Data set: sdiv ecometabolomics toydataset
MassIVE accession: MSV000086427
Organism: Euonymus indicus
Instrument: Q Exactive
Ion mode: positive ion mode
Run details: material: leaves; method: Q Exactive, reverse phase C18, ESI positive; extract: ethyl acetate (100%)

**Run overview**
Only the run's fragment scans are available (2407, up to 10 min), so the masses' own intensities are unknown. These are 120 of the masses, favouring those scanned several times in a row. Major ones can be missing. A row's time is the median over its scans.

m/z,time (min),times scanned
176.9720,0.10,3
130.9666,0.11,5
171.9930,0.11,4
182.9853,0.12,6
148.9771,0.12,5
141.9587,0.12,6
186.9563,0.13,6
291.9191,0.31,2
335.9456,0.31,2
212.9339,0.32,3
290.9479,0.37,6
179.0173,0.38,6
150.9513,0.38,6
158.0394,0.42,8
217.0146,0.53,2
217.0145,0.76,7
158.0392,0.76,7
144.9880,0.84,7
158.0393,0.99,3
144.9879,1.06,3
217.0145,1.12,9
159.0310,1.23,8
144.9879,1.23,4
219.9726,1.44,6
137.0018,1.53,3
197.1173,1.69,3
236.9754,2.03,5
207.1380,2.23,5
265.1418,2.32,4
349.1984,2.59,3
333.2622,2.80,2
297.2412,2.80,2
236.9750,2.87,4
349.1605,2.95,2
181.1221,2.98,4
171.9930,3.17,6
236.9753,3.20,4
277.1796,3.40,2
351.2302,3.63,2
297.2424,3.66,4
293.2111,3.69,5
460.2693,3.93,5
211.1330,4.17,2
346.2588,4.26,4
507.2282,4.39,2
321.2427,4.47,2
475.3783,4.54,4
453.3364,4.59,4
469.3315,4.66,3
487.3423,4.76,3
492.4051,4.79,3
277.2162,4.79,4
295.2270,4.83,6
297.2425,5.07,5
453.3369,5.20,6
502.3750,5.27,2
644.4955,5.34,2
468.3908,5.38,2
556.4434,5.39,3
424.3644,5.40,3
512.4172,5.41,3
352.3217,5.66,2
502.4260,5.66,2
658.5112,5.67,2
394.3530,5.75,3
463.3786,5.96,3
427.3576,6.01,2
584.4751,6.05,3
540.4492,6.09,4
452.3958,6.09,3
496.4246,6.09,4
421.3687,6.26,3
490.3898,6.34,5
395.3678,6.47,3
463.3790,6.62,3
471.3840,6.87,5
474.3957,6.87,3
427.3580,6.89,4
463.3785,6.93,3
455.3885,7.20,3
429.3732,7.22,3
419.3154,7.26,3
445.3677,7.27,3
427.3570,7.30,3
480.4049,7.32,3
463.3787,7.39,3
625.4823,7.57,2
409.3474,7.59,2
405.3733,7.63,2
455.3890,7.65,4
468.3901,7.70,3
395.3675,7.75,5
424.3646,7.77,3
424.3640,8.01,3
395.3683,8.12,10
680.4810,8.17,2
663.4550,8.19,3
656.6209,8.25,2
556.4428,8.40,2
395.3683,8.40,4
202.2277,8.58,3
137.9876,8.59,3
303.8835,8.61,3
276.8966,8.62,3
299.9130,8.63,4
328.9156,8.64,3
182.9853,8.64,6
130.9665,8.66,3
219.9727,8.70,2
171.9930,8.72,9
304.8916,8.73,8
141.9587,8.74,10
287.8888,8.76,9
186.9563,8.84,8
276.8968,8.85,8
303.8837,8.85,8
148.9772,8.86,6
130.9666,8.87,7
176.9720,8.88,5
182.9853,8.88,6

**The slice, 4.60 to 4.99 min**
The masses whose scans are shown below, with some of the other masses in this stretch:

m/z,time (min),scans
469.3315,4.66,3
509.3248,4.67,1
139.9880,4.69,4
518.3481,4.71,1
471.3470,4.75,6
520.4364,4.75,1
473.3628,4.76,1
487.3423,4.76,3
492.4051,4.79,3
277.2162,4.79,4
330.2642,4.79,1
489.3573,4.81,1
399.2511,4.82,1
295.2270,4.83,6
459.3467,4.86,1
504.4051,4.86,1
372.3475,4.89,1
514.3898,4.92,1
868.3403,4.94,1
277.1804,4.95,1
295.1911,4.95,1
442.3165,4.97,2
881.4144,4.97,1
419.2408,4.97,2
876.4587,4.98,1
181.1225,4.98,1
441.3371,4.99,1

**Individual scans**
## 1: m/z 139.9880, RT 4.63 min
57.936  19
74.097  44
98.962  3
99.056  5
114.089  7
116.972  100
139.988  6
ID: Reads as inorganic or metal-containing ion. This scan alone may not settle the call.

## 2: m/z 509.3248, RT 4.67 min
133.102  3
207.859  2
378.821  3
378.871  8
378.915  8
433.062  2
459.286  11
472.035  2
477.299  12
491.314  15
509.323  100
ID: Ion formula C30H46NaO5+; adduct and structure open. This ion alone may not settle the call.

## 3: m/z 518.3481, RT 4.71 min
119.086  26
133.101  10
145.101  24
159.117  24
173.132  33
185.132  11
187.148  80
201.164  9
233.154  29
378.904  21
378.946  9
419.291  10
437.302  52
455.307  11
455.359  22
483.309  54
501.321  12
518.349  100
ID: Ion formula C30H48NO6+; adduct and structure open.
Peaks:
- 518.349 C30H48NO6+ (precursor)
- 501.321 C30H45O6+ loss of NH3
- 233.154 C15H21O2+
- 201.164 C15H21+
- 187.148 C14H19+
- 173.132 C13H17+
- 159.117 C12H15+
- 145.101 C11H13+
- 133.101 C10H13+
- 119.086 C9H11+

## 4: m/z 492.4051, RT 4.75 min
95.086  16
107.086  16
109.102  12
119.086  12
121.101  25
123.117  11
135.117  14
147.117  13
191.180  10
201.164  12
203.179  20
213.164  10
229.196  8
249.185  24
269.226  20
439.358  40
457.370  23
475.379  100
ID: Ion formula probably C30H54NO4+.
Peaks:
- 475.379 C30H51O4+ loss of NH3
- 457.370 C30H49O3+ loss of H2O + NH3
- 439.358 C30H47O2+ loss of 2 H2O + NH3
- 249.185 C16H25O2+
- 229.196 C17H25+
- 213.164 C16H21+
- 203.179 C15H23+
- 201.164 C15H21+
- 191.180 C14H23+
- 147.117 C11H15+
- 135.117 C10H15+
- 123.117 C9H15+
- 121.101 C9H13+
- 119.086 C9H11+
- 109.102 C8H13+
- 107.086 C8H11+
- 95.086 C7H11+

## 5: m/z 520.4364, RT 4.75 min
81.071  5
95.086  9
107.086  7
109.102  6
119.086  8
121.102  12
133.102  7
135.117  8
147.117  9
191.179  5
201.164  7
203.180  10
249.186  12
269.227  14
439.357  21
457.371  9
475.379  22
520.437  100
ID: Ion formula probably C32H58NO4+.
Peaks:
- 520.437 C32H58NO4+ (precursor)
- 475.379 C30H51O4+ loss of C2H7N
- 439.357 C30H47O2+
- 269.227 C20H29+
- 249.186 C16H25O2+
- 203.180 C15H23+
- 201.164 C15H21+
- 191.179 C14H23+
- 147.117 C11H15+
- 135.117 C10H15+
- 133.102 C10H13+
- 121.102 C9H13+
- 119.086 C9H11+
- 109.102 C8H13+
- 107.086 C8H11+
- 95.086 C7H11+
- 81.071 C6H9+

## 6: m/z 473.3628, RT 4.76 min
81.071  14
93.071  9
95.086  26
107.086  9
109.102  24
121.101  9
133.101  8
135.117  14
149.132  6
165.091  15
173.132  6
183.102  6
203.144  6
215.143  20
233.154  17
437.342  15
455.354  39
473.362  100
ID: Ion C30H49O4+, likely [M+H]+ of C30H48O4; structure open.
Peaks:
- 473.362 C30H49O4+ (precursor)
- 455.354 C30H47O3+ loss of H2O
- 437.342 C30H45O2+ loss of 2 H2O
- 233.154 C15H21O2+
- 215.143 C15H19O+
- 203.144 C14H19O+
- 183.102 C10H15O3+
- 165.091 C10H13O2+
- 149.132 C11H17+
- 135.117 C10H15+
- 133.101 C10H13+
- 121.101 C9H13+
- 109.102 C8H13+
- 107.086 C8H11+
- 95.086 C7H11+
- 93.071 C7H9+
- 81.071 C6H9+

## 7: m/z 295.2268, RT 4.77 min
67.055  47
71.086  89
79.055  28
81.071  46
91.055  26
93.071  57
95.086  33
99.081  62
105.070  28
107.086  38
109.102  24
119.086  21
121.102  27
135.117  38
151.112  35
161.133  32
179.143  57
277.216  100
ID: Ion formula C18H31O3+; adduct and structure open.
Peaks:
- 277.216 C18H29O2+ loss of H2O
- 179.143 C12H19O+
- 161.133 C12H17+
- 151.112 C10H15O+
- 135.117 C10H15+
- 121.102 C9H13+
- 119.086 C9H11+
- 109.102 C8H13+
- 107.086 C8H11+
- 105.070 C8H9+
- 99.081 C6H11O+
- 95.086 C7H11+
- 93.071 C7H9+
- 91.055 C7H7+
- 81.071 C6H9+
- 79.055 C6H7+
- 71.086 C5H11+
- 67.055 C5H7+

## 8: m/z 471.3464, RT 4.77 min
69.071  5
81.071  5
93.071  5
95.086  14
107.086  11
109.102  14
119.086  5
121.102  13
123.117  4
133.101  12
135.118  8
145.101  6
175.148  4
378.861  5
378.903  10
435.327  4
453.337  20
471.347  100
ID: Ion formula C30H47O4+; adduct and structure open.
Peaks:
- 471.347 C30H47O4+ (precursor)
- 453.337 C30H45O3+ loss of H2O
- 435.327 C30H43O2+ loss of 2 H2O
- 175.148 C13H19+
- 145.101 C11H13+
- 135.118 C10H15+
- 133.101 C10H13+
- 123.117 C9H15+
- 121.102 C9H13+
- 119.086 C9H11+
- 109.102 C8H13+
- 107.086 C8H11+
- 95.086 C7H11+
- 93.071 C7H9+
- 81.071 C6H9+
- 69.071 C5H9+

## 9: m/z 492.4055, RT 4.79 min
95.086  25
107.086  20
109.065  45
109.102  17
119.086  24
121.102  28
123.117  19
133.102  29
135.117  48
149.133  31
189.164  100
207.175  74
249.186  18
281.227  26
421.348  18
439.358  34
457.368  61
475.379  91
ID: Ion formula C30H54NO4+; adduct and structure open.
Peaks:
- 475.379 C30H51O4+ loss of NH3
- 457.368 C30H49O3+ loss of H2O + NH3
- 439.358 C30H47O2+ loss of 2 H2O + NH3
- 421.348 C30H45O+
- 249.186 C16H25O2+
- 207.175 C14H23O+
- 189.164 C14H21+
- 149.133 C11H17+
- 135.117 C10H15+
- 133.102 C10H13+
- 123.117 C9H15+
- 121.102 C9H13+
- 119.086 C9H11+
- 109.102 C8H13+
- 109.065 C7H9O+
- 107.086 C8H11+
- 95.086 C7H11+

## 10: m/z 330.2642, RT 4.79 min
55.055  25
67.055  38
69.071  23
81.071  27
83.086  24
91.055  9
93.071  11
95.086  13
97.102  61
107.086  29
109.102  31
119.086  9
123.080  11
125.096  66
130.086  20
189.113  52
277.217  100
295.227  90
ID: Ion formula C18H36NO4+; adduct and structure open.
Peaks:
- 295.227 C18H31O3+ loss of H2O + NH3
- 277.217 C18H29O2+ loss of 2 H2O + NH3
- 189.113 C9H17O4+
- 125.096 C8H13O+
- 123.080 C8H11O+
- 119.086 C9H11+
- 109.102 C8H13+
- 107.086 C8H11+
- 97.102 C7H13+
- 95.086 C7H11+
- 93.071 C7H9+
- 91.055 C7H7+
- 83.086 C6H11+
- 81.071 C6H9+
- 69.071 C5H9+
- 67.055 C5H7+
- 55.055 C4H7+

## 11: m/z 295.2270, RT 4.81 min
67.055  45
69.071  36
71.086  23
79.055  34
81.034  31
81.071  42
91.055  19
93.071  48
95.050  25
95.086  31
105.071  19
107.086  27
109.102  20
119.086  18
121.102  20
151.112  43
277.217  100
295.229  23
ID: Ion formula C18H31O3+; adduct and structure open. Likely class: Fatty Acyls.
Peaks:
- 295.229 C18H31O3+ (precursor)
- 277.217 C18H29O2+ loss of H2O
- 151.112 C10H15O+
- 121.102 C9H13+
- 119.086 C9H11+
- 109.102 C8H13+
- 107.086 C8H11+
- 105.071 C8H9+
- 95.086 C7H11+
- 95.050 C6H7O+
- 93.071 C7H9+
- 91.055 C7H7+
- 81.071 C6H9+
- 81.034 C5H5O+
- 79.055 C6H7+
- 71.086 C5H11+
- 69.071 C5H9+
- 67.055 C5H7+

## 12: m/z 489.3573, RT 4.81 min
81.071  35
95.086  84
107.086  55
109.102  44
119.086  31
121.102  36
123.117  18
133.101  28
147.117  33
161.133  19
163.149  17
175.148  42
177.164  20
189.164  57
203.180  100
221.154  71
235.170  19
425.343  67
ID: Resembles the [M+H]+ spectrum of a known compound (CC(=CCCC(C)C1CCC2(C)C3=CCC4C(C)(C)C(=O)CCC4(C)C3CCC12C)C(=O)O, m/z 455.3520); the precursor differs by +H2O2. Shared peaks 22, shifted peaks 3. Ion C30H49O5+, neutral C30H48O5. The scaffold is a hypothesis.
Peaks:
- 235.170 C15H23O2+
- 221.154 C14H21O2+
- 203.180 C15H23+
- 189.164 C14H21+
- 175.148 C13H19+
- 163.149 C12H19+
- 161.133 C12H17+
- 147.117 C11H15+
- 133.101 C10H13+
- 123.117 C9H15+
- 121.102 C9H13+
- 119.086 C9H11+
- 109.102 C8H13+
- 107.086 C8H11+
- 95.086 C7H11+
- 81.071 C6H9+

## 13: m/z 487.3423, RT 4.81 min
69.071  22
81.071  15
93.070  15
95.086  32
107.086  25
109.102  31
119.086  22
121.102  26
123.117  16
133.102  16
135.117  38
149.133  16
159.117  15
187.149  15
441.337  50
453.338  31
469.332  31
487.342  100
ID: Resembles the [M+H-H2O]+ spectrum of enoxolone (CC1(C(=O)O)CCC2(C)CCC3(C)C(=CC(=O)C4C5(C)CCC(O)C(C)(C)C5CCC43C)C2C1, m/z 453.3363); the precursor differs by +H2O2. 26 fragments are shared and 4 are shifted. That gives C30H47O5+. The link is tentative.
Peaks:
- 487.342 C30H47O5+ (precursor)
- 469.332 C30H45O4+ loss of H2O
- 441.337 C29H45O3+ loss of CH2O2
- 187.149 C14H19+
- 159.117 C12H15+
- 149.133 C11H17+
- 135.117 C10H15+
- 133.102 C10H13+
- 123.117 C9H15+
- 121.102 C9H13+
- 119.086 C9H11+
- 109.102 C8H13+
- 107.086 C8H11+
- 95.086 C7H11+
- 93.070 C7H9+
- 81.071 C6H9+
- 69.071 C5H9+

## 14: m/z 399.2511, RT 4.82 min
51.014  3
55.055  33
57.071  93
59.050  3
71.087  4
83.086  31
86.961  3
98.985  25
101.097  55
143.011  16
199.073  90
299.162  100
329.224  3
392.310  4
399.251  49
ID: Level 2: Tri(butoxyethyl)phosphate | C18H39O7P | [M+H]+ | C(C)CCOCCOP(=O)(OCCOCCCC)OCCOCCCC. Belongs to Organic acids and derivatives > Organic phosphoric acids and derivatives.
Peaks:
- 399.251 C18H40O7P+ (precursor)
- 299.162 C12H28O6P+
- 199.073 C6H16O5P+
- 143.011 C2H8O5P+
- 101.097 C6H13O+
- 98.985 H4O4P+
- 83.086 C6H11+
- 59.050 C3H7O+
- 57.071 C4H9+
- 55.055 C4H7+

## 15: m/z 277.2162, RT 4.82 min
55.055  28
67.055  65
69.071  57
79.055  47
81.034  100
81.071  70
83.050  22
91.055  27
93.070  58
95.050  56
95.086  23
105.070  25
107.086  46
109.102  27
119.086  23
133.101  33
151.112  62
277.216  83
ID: Ion formula C18H29O2+; adduct and structure open.
Peaks:
- 277.216 C18H29O2+ (precursor)
- 151.112 C10H15O+
- 133.101 C10H13+
- 119.086 C9H11+
- 109.102 C8H13+
- 107.086 C8H11+
- 105.070 C8H9+
- 95.086 C7H11+
- 95.050 C6H7O+
- 93.070 C7H9+
- 91.055 C7H7+
- 83.050 C5H7O+
- 81.071 C6H9+
- 81.034 C5H5O+
- 79.055 C6H7+
- 69.071 C5H9+
- 67.055 C5H7+
- 55.055 C4H7+

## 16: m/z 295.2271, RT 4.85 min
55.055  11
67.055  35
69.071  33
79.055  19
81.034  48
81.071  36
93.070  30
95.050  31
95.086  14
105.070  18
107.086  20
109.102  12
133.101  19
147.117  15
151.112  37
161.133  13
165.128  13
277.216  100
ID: Ion formula C18H31O3+; adduct and structure open. Likely class: Fatty Acyls.
Peaks:
- 277.216 C18H29O2+ loss of H2O
- 165.128 C11H17O+
- 161.133 C12H17+
- 151.112 C10H15O+
- 147.117 C11H15+
- 133.101 C10H13+
- 109.102 C8H13+
- 107.086 C8H11+
- 105.070 C8H9+
- 95.086 C7H11+
- 95.050 C6H7O+
- 93.070 C7H9+
- 81.071 C6H9+
- 81.034 C5H5O+
- 79.055 C6H7+
- 69.071 C5H9+
- 67.055 C5H7+
- 55.055 C4H7+

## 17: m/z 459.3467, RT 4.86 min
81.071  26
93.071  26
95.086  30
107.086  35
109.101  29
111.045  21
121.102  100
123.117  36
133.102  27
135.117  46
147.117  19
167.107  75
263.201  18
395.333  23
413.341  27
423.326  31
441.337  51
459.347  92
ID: Ion formula C29H47O4+; adduct and structure open.
Peaks:
- 459.347 C29H47O4+ (precursor)
- 441.337 C29H45O3+ loss of H2O
- 423.326 C29H43O2+ loss of 2 H2O
- 395.333 C28H43O+ loss of CH2O2 + H2O
- 263.201 C17H27O2+
- 167.107 C10H15O2+
- 147.117 C11H15+
- 135.117 C10H15+
- 133.102 C10H13+
- 123.117 C9H15+
- 121.102 C9H13+
- 111.045 C6H7O2+
- 109.101 C8H13+
- 107.086 C8H11+
- 95.086 C7H11+
- 93.071 C7H9+
- 81.071 C6H9+

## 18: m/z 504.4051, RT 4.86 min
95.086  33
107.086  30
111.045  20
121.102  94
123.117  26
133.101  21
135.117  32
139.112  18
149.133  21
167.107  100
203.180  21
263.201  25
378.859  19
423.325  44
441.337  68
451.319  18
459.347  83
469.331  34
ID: Ion formula probably C31H54NO4+.
Peaks:
- 459.347 C29H47O4+ loss of C2H7N
- 441.337 C29H45O3+
- 263.201 C17H27O2+
- 203.180 C15H23+
- 167.107 C10H15O2+
- 149.133 C11H17+
- 139.112 C9H15O+
- 135.117 C10H15+
- 133.101 C10H13+
- 123.117 C9H15+
- 121.102 C9H13+
- 111.045 C6H7O2+
- 107.086 C8H11+
- 95.086 C7H11+

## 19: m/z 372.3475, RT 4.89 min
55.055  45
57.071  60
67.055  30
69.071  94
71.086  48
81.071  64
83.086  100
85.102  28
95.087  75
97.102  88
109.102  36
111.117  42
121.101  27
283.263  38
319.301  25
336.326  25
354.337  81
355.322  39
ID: Ion formula C22H46NO3+; adduct and structure open.
Peaks:
- 355.322 C22H43O3+ loss of NH3
- 354.337 C22H44NO2+ loss of H2O
- 336.326 C22H42NO+ loss of 2 H2O
- 319.301 C22H39O+ loss of 2 H2O + NH3
- 283.263 C18H35O2+ loss of C4H11NO
- 121.101 C9H13+
- 111.117 C8H15+
- 109.102 C8H13+
- 97.102 C7H13+
- 95.087 C7H11+
- 85.102 C6H13+
- 83.086 C6H11+
- 81.071 C6H9+
- 71.086 C5H11+
- 69.071 C5H9+
- 67.055 C5H7+
- 57.071 C4H9+
- 55.055 C4H7+

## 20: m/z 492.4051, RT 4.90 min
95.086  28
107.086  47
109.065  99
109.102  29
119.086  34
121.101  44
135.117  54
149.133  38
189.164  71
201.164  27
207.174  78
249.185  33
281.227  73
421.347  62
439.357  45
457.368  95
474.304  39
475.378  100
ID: Ion formula C30H54NO4+; adduct and structure open.
Peaks:
- 475.378 C30H51O4+ loss of NH3
- 457.368 C30H49O3+ loss of H2O + NH3
- 439.357 C30H47O2+ loss of 2 H2O + NH3
- 421.347 C30H45O+
- 249.185 C16H25O2+
- 207.174 C14H23O+
- 201.164 C15H21+
- 189.164 C14H21+
- 149.133 C11H17+
- 135.117 C10H15+
- 121.101 C9H13+
- 119.086 C9H11+
- 109.102 C8H13+
- 109.065 C7H9O+
- 107.086 C8H11+
- 95.086 C7H11+

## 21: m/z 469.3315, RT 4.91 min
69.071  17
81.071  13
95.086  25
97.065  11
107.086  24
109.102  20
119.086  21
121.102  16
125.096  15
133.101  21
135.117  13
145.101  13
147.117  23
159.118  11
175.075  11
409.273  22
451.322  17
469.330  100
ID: Precursor loses H2O to 451.322. Low-mass fragments fit 159.118 C12H15+, 145.101 C11H13+, 135.117 C10H15+, 133.101 C10H13+, 125.096 C8H13O+, 121.102 C9H13+, 119.086 C9H11+, 109.102 C8H13+, 107.086 C8H11+, 97.065 C6H9O+, 95.086 C7H11+, 81.071 C6H9+, 69.071 C5H9+.

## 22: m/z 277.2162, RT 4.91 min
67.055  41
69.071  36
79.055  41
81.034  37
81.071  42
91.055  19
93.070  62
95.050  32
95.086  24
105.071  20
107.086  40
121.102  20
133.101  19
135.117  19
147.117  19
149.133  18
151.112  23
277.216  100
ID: Ion formula C18H29O2+; adduct and structure open.
Peaks:
- 277.216 C18H29O2+ (precursor)
- 151.112 C10H15O+
- 149.133 C11H17+
- 147.117 C11H15+
- 135.117 C10H15+
- 133.101 C10H13+
- 121.102 C9H13+
- 107.086 C8H11+
- 105.071 C8H9+
- 95.086 C7H11+
- 95.050 C6H7O+
- 93.070 C7H9+
- 91.055 C7H7+
- 81.071 C6H9+
- 81.034 C5H5O+
- 79.055 C6H7+
- 69.071 C5H9+
- 67.055 C5H7+

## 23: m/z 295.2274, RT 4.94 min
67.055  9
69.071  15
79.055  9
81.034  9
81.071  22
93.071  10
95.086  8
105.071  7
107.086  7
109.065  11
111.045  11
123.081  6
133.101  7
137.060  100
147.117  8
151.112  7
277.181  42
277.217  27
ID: Ion formula C18H31O3+; adduct and structure open.
Peaks:
- 277.217 C18H29O2+ loss of H2O
- 151.112 C10H15O+
- 147.117 C11H15+
- 137.060 C8H9O2+
- 133.101 C10H13+
- 123.081 C8H11O+
- 111.045 C6H7O2+
- 109.065 C7H9O+
- 107.086 C8H11+
- 105.071 C8H9+
- 95.086 C7H11+
- 93.071 C7H9+
- 81.071 C6H9+
- 81.034 C5H5O+
- 79.055 C6H7+
- 69.071 C5H9+
- 67.055 C5H7+

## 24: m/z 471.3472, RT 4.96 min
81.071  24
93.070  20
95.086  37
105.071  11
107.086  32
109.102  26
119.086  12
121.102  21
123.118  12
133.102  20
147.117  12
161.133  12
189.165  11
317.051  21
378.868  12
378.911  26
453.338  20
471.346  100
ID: Ion formula C30H47O4+; adduct and structure open.
Candidates for C30H46O4 [M+H]+, with the chance of each:
- Kadsuracoccinic acid C, C=C(C)C1CCC2C(=CCC3(C)C(C(C)CCC=C(C)C(=O)O)CCC23C)C1(C)CCC(=O)O: 20%
- Nigranoic acid, C=C(C)C1CCC2C3(C)CCC(C(C)CCC=C(C)C(=O)O)C3(C)CCC23CC13CCC(=O)O: 9%
- enoxolone, CC1(C(=O)O)CCC2(C)CCC3(C)C(=CC(=O)C4C5(C)CCC(O)C(C)(C)C5CCC43C)C2C1: 6%
- CC1OC(=O)CCC2C1(C)CCC1C2(C)CCC23C(=O)OC(CC4(C)CCC(C)(C)CC42)C13C: 6%
- 11-Keto-beta-boswellic acid, CC1CCC2(C)CCC3(C)C(=CC(=O)C4C5(C)CCC(O)C(C)(C(=O)O)C5CCC43C)C2C1C: 3%
- not listed: 56%
Peaks:
- 471.346 C30H47O4+ (precursor)
- 453.338 C30H45O3+ loss of H2O
- 189.165 C14H21+
- 161.133 C12H17+
- 147.117 C11H15+
- 133.102 C10H13+
- 123.118 C9H15+
- 121.102 C9H13+
- 119.086 C9H11+
- 109.102 C8H13+
- 107.086 C8H11+
- 105.071 C8H9+
- 95.086 C7H11+
- 93.070 C7H9+
- 81.071 C6H9+

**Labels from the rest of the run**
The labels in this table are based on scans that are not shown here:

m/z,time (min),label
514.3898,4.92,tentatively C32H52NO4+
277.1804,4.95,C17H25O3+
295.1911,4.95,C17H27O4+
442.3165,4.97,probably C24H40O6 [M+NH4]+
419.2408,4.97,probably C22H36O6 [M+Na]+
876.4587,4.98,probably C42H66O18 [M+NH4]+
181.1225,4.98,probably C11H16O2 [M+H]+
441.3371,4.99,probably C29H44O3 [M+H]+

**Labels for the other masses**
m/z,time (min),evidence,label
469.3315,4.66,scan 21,no label
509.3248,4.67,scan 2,probably C30H46NaO5+
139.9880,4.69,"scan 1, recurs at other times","probably an inorganic or metal-containing ion (perhaps background, or a peak's tail)"
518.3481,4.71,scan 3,C30H48NO6+
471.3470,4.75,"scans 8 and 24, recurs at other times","C30H47O4+ (perhaps background, or a peak's tail)"
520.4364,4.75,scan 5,tentatively C32H58NO4+
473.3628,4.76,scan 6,probably C30H48O4 [M+H]+
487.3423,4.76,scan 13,C30H47O5+
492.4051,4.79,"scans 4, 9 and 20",tentatively C30H54NO4+
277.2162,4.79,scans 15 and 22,C18H29O2+
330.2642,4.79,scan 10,C18H36NO4+
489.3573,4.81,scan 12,probably C30H48O5 [M+H]+
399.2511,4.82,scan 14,"putatively Tri(butoxyethyl)phosphate, C18H39O7P [M+H]+, usually a lab contaminant"
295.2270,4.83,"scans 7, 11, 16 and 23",C18H31O3+
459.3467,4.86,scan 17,C29H47O4+
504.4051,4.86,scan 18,tentatively C31H54NO4+
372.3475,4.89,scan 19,C22H46NO3+
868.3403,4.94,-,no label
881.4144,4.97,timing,probably [M+Na]+ of the molecule that gives 876.4587 (C42H66O18)

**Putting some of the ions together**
- At 4.98 min, 2 masses probably come from one molecule, C42H66O18: 876.4587 [M+NH4]+ and 881.4144 [M+Na]+.